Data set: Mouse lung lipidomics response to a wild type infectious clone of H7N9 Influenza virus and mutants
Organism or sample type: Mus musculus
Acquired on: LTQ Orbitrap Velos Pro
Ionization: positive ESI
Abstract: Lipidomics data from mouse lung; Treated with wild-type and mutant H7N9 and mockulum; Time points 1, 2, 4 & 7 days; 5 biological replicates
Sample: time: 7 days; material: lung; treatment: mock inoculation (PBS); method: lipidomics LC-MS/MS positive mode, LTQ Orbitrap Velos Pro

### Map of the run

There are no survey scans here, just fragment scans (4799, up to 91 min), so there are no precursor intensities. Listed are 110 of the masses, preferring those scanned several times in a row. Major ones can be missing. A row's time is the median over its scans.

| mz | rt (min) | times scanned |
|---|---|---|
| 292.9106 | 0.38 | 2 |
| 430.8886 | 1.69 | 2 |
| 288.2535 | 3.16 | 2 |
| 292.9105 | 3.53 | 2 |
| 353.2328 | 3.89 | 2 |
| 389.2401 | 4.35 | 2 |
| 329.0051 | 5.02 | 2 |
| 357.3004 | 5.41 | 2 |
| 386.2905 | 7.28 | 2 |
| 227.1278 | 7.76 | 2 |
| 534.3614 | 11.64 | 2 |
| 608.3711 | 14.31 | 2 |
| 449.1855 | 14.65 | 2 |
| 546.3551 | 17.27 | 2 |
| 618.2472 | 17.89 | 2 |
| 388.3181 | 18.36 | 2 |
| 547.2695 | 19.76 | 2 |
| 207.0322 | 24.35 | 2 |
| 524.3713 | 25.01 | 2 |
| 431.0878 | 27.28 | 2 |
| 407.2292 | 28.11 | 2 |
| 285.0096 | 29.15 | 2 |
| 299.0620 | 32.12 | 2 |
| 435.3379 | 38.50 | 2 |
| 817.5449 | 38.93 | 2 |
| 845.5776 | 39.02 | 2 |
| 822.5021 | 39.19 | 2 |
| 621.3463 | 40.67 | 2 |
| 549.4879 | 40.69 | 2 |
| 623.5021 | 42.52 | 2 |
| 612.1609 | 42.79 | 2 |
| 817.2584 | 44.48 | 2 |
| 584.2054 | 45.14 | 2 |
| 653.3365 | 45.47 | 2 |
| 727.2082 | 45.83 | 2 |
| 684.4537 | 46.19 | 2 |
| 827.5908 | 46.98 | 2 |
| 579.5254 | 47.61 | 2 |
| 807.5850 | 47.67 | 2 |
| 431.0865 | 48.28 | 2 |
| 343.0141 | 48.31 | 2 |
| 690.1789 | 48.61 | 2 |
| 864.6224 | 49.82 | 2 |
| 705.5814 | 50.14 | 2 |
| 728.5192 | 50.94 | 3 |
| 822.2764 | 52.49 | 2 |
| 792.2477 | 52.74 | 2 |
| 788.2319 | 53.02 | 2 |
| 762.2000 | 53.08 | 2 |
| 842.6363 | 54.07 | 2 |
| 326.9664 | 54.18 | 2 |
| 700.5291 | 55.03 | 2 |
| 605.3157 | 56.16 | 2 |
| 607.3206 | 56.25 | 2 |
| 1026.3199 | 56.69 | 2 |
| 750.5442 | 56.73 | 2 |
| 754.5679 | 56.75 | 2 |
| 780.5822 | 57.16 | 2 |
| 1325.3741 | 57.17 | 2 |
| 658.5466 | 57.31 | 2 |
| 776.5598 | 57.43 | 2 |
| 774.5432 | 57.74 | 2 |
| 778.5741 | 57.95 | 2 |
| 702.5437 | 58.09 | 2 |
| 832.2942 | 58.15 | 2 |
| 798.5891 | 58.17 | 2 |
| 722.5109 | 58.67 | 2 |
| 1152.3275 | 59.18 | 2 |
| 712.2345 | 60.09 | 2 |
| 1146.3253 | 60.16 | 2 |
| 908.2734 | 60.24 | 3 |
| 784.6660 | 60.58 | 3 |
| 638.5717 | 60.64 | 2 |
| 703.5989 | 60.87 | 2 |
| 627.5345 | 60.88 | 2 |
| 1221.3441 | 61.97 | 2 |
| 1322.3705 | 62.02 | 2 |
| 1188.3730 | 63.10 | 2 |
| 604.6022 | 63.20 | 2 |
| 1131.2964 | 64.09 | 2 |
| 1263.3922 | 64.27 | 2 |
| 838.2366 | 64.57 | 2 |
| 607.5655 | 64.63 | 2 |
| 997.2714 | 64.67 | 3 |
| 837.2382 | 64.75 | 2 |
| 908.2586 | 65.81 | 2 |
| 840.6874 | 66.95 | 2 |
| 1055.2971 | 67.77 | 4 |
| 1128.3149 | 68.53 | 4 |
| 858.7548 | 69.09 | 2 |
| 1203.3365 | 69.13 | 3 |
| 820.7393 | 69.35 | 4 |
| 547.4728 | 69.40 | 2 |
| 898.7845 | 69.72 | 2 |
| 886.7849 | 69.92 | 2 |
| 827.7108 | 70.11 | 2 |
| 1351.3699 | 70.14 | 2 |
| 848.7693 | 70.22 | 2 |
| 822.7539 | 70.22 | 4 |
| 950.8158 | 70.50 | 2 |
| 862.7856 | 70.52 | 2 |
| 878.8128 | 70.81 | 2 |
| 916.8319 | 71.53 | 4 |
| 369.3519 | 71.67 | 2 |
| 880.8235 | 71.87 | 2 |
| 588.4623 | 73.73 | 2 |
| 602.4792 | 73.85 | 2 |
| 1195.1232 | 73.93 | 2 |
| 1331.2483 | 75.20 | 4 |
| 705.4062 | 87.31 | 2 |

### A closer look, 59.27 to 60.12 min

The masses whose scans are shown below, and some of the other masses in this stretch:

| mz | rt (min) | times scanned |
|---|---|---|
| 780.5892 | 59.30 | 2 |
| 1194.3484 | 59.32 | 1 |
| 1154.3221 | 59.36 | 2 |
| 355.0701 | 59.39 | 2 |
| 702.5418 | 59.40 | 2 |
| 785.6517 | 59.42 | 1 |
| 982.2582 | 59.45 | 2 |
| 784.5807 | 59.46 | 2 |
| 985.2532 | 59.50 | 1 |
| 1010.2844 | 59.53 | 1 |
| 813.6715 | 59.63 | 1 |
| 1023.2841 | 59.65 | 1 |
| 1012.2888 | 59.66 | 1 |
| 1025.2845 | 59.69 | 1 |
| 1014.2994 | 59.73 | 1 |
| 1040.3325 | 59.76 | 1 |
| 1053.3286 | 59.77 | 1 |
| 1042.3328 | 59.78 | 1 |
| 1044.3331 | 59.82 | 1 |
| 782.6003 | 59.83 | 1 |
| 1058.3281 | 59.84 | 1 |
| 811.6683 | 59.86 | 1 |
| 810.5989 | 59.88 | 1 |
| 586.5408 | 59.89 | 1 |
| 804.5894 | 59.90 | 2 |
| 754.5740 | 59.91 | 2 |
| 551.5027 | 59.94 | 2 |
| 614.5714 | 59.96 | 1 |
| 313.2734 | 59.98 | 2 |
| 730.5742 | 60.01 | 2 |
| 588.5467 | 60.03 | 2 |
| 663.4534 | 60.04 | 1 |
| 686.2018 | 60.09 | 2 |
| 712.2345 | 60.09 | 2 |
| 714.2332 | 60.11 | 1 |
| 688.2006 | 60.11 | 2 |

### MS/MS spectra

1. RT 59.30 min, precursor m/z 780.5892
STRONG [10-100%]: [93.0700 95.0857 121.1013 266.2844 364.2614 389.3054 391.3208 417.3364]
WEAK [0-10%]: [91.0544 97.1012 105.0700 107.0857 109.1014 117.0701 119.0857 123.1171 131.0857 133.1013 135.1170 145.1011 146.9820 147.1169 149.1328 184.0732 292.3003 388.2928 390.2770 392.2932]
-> Composition C45H83NO7P+; not identified further. Class: Glycerophospholipids.
Peaks: 91.0544 C7H7+; 93.0700 C7H9+; 95.0857 C7H11+; 105.0700 C8H9+; 107.0857 C8H11+; 109.1014 C8H13+; 119.0857 C9H11+; 121.1013 C9H13+; 131.0857 C10H11+; 133.1013 C10H13+; 135.1170 C10H15+; 147.1169 C11H15+; 184.0732 C5H15NO4P+; 266.2844 C18H36N+; 292.3003 C20H38N+; 364.2614 C18H39NO4P+; 389.3054 C25H41O3+; 390.2770 C20H41NO4P+; 391.3208 C25H43O3+; 417.3364 C27H45O3+

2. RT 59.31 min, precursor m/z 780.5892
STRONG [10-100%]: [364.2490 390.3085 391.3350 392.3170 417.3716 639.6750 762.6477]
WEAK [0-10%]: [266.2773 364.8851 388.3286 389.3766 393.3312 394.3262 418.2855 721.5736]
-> Best ion formula, uncertain: C45H83NO7P+. Class: Glycerophospholipids.
Peaks: 364.2490 C21H34NO4+; 392.3170 C24H42NO3+; 417.3716 C28H49O2+

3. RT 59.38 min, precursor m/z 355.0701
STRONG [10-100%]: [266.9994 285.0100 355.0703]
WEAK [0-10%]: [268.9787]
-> Reads as siloxane background ion.

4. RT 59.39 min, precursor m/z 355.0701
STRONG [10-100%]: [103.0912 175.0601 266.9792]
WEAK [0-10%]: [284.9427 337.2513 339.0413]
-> Reads as siloxane background ion. A better scan would help confirm this.

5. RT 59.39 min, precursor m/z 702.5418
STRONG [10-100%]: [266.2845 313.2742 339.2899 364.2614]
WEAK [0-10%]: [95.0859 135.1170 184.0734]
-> C39H77NO7P+; most likely C39H76NO7P as [M+H]+. No structure assigned. Class: Glycerophospholipids.
Peaks: 266.2845 C18H36N+; 313.2742 C19H37O3+; 339.2899 C21H39O3+; 364.2614 C18H39NO4P+

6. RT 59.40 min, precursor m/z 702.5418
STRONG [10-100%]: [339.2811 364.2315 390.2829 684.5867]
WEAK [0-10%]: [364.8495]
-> Composition C39H77NO7P+; not identified further. Class: Glycerophospholipids. A better scan would help confirm this.

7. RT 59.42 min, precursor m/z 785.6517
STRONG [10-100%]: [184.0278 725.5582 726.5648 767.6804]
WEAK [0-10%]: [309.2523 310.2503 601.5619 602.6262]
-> Best ion formula, uncertain: C45H90N2O6P+. Another ion of the same compound would help confirm this.

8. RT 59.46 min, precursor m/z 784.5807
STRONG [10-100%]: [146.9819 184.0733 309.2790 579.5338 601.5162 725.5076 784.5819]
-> Best ion formula, uncertain: C42H84NNaO8P+. Class: Glycerophospholipids.
Peaks: 146.9819 C2H5NaO4P+; 309.2790 C20H37O2+; 601.5162 C37H70NaO4+; 725.5076 C39H75NaO8P+; 784.5819 precursor

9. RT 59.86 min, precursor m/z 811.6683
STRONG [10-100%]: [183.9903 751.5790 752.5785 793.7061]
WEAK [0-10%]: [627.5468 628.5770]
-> Best ion formula, uncertain: C47H92N2O6P+. Another ion of the same compound would help confirm this.

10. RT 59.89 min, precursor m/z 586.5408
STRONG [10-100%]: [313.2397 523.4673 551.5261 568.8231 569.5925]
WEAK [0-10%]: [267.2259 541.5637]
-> Best ion formula, uncertain: C35H72NO5+.

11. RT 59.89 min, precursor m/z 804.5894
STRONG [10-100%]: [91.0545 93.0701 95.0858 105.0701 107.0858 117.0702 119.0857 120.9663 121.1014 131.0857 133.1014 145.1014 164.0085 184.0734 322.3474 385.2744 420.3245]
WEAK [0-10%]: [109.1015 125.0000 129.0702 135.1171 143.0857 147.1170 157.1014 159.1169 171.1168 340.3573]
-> Composition C47H83NO7P+; not identified further. Class: Glycerophospholipids.
Peaks: 91.0545 C7H7+; 93.0701 C7H9+; 95.0858 C7H11+; 105.0701 C8H9+; 107.0858 C8H11+; 109.1015 C8H13+; 117.0702 C9H9+; 119.0857 C9H11+; 121.1014 C9H13+; 125.0000 C2H6O4P+; 129.0702 C10H9+; 131.0857 C10H11+; 133.1014 C10H13+; 135.1171 C10H15+; 143.0857 C11H11+; 145.1014 C11H13+; 147.1170 C11H15+; 157.1014 C12H13+; 159.1169 C12H15+; 184.0734 C5H15NO4P+; 322.3474 C22H44N+; 385.2744 C25H37O3+; 420.3245 C22H47NO4P+

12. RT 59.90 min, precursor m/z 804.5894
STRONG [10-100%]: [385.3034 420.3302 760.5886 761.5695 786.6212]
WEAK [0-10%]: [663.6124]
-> Composition C47H83NO7P+; not identified further. A better scan would help confirm this.

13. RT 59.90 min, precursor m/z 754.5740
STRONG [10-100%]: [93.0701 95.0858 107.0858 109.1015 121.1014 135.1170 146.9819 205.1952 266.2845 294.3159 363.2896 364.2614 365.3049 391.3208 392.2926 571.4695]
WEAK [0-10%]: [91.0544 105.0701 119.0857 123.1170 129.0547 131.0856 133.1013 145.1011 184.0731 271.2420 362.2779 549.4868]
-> Composition C43H81NO7P+; not identified further. Class: Glycerophospholipids.
Peaks: 91.0544 C7H7+; 93.0701 C7H9+; 95.0858 C7H11+; 105.0701 C8H9+; 107.0858 C8H11+; 109.1015 C8H13+; 119.0857 C9H11+; 121.1014 C9H13+; 123.1170 C9H15+; 129.0547 C6H9O3+; 131.0856 C10H11+; 133.1013 C10H13+; 135.1170 C10H15+; 145.1011 C11H13+; 184.0731 C5H15NO4P+; 205.1952 C15H25+; 266.2845 C18H36N+; 271.2420 C20H31+; 294.3159 C20H40N+; 363.2896 C23H39O3+; 364.2614 C18H39NO4P+; 365.3049 C23H41O3+; 391.3208 C25H43O3+; 392.2926 C20H43NO4P+; 549.4868 C35H65O4+

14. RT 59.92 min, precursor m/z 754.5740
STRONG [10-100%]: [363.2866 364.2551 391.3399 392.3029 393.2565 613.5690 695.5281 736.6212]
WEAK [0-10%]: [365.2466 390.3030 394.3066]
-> Best ion formula, uncertain: C43H81NO7P+.

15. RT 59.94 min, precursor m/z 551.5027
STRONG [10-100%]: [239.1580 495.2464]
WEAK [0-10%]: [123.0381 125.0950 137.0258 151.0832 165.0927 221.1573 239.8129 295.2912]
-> Composition C35H67O4+; not identified further. A better scan would help confirm this.

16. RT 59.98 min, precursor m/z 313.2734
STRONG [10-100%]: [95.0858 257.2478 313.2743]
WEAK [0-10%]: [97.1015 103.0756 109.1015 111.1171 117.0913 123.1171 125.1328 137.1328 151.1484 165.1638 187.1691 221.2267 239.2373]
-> Composition C19H37O3+; not identified further. Class: Glycerolipids.
Peaks: 95.0858 C7H11+; 97.1015 C7H13+; 103.0756 C5H11O2+; 109.1015 C8H13+; 111.1171 C8H15+; 117.0913 C6H13O2+; 123.1171 C9H15+; 125.1328 C9H17+; 137.1328 C10H17+; 151.1484 C11H19+; 165.1638 C12H21+; 187.1691 C11H23O2+; 221.2267 C16H29+; 239.2373 C16H31O+; 257.2478 C16H33O2+; 313.2743 precursor

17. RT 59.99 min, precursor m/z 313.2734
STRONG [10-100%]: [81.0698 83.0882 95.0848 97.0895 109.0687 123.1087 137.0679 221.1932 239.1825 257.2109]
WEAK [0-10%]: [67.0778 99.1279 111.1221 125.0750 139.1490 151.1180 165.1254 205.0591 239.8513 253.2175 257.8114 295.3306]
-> Composition C19H37O3+; not identified further. Much of the strong signal is not assigned to this ion.

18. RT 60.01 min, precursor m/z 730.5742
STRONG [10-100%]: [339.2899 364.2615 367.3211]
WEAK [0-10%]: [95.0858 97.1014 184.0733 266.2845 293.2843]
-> Composition C41H81NO7P+; not identified further. Class: Glycerophospholipids.
Peaks: 184.0733 C5H15NO4P+; 266.2845 C18H36N+; 339.2899 C21H39O3+; 364.2615 C18H39NO4P+; 367.3211 C23H43O3+

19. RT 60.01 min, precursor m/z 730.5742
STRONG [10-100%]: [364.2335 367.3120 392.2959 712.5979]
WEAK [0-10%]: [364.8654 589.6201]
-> Composition C41H81NO7P+; not identified further.

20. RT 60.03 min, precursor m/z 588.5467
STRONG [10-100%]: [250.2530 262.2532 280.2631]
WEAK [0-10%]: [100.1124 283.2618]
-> Small ions: 100.1124 C6H14N+. Ranked ion formulas (unconfirmed): C35H75NO3P+ 0.13; C37H70N3O2+ 0.09. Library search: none.

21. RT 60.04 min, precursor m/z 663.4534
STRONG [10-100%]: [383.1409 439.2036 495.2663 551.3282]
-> [M+H]+ of C42H63O4P; probably Tris(2,4-di-tert-butylphenyl)phosphate, CC(C)(C)c1ccc(OP(=O)(Oc2ccc(C(C)(C)C)cc2C(C)(C)C)Oc2ccc(C(C)(C)C)cc2C(C)(C)C)c(C(C)(C)C)c1 or a near isomer. Class: Organic phosphoric acids and derivatives.
Peaks: 383.1409 C22H24O4P+; 439.2036 C26H32O4P+; 495.2663 C30H40O4P+; 551.3282 C34H48O4P+
Ranked candidates for C42H63O4P [M+H]+: 43% Tris(2,4-di-tert-butylphenyl)phosphate, CC(C)(C)c1ccc(OP(=O)(Oc2ccc(C(C)(C)C)cc2C(C)(C)C)Oc2ccc(C(C)(C)C)cc2C(C)(C)C)c(C(C)(C)C)c1; 3% tris(3,5-ditert-butylphenyl) phosphate, CC(C)(C)c1cc(OP(=O)(Oc2cc(C(C)(C)C)cc(C(C)(C)C)c2)Oc2cc(C(C)(C)C)cc(C(C)(C)C)c2)cc(C(C)(C)C)c1; 54% other

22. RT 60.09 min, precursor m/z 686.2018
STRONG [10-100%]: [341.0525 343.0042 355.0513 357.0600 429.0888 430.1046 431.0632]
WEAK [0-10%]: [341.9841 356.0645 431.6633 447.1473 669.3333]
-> Reads as siloxane background ion. A better scan would help confirm this.

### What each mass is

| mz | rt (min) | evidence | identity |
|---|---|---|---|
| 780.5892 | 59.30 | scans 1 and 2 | C45H83NO7P+ |
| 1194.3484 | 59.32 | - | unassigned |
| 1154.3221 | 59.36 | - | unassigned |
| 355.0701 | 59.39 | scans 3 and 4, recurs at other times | probably a siloxane background ion (perhaps background, or a peak's tail) |
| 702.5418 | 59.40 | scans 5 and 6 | probably C39H76NO7P [M+H]+ |
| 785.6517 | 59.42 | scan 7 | tentatively C45H90N2O6P+ |
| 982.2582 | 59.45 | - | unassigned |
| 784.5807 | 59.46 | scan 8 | tentatively C42H84NNaO8P+ |
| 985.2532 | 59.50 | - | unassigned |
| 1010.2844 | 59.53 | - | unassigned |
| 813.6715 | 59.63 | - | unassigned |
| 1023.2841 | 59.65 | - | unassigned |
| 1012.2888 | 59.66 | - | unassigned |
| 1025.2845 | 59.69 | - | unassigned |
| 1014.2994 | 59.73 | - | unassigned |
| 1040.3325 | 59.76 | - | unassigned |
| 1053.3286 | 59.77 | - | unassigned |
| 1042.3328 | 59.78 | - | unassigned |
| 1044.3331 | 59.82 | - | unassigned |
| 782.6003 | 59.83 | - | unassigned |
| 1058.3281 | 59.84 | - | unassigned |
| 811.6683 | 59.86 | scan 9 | tentatively C47H92N2O6P+ |
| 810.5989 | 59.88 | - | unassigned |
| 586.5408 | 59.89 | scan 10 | tentatively C35H72NO5+ |
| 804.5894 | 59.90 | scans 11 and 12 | C47H83NO7P+ |
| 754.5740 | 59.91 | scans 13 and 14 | C43H81NO7P+ |
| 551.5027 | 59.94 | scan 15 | probably C35H67O4+ |
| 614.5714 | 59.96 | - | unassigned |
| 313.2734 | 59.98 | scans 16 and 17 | C19H37O3+ |
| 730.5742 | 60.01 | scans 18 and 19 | C41H81NO7P+ |
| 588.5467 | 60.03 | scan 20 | unassigned |
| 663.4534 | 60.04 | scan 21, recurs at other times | likely Tris(2,4-di-tert-butylphenyl)phosphate or an isomer, C42H63O4P [M+H]+, usually a lab contaminant (perhaps background, or a peak's tail) |
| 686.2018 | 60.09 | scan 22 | probably a siloxane background ion |
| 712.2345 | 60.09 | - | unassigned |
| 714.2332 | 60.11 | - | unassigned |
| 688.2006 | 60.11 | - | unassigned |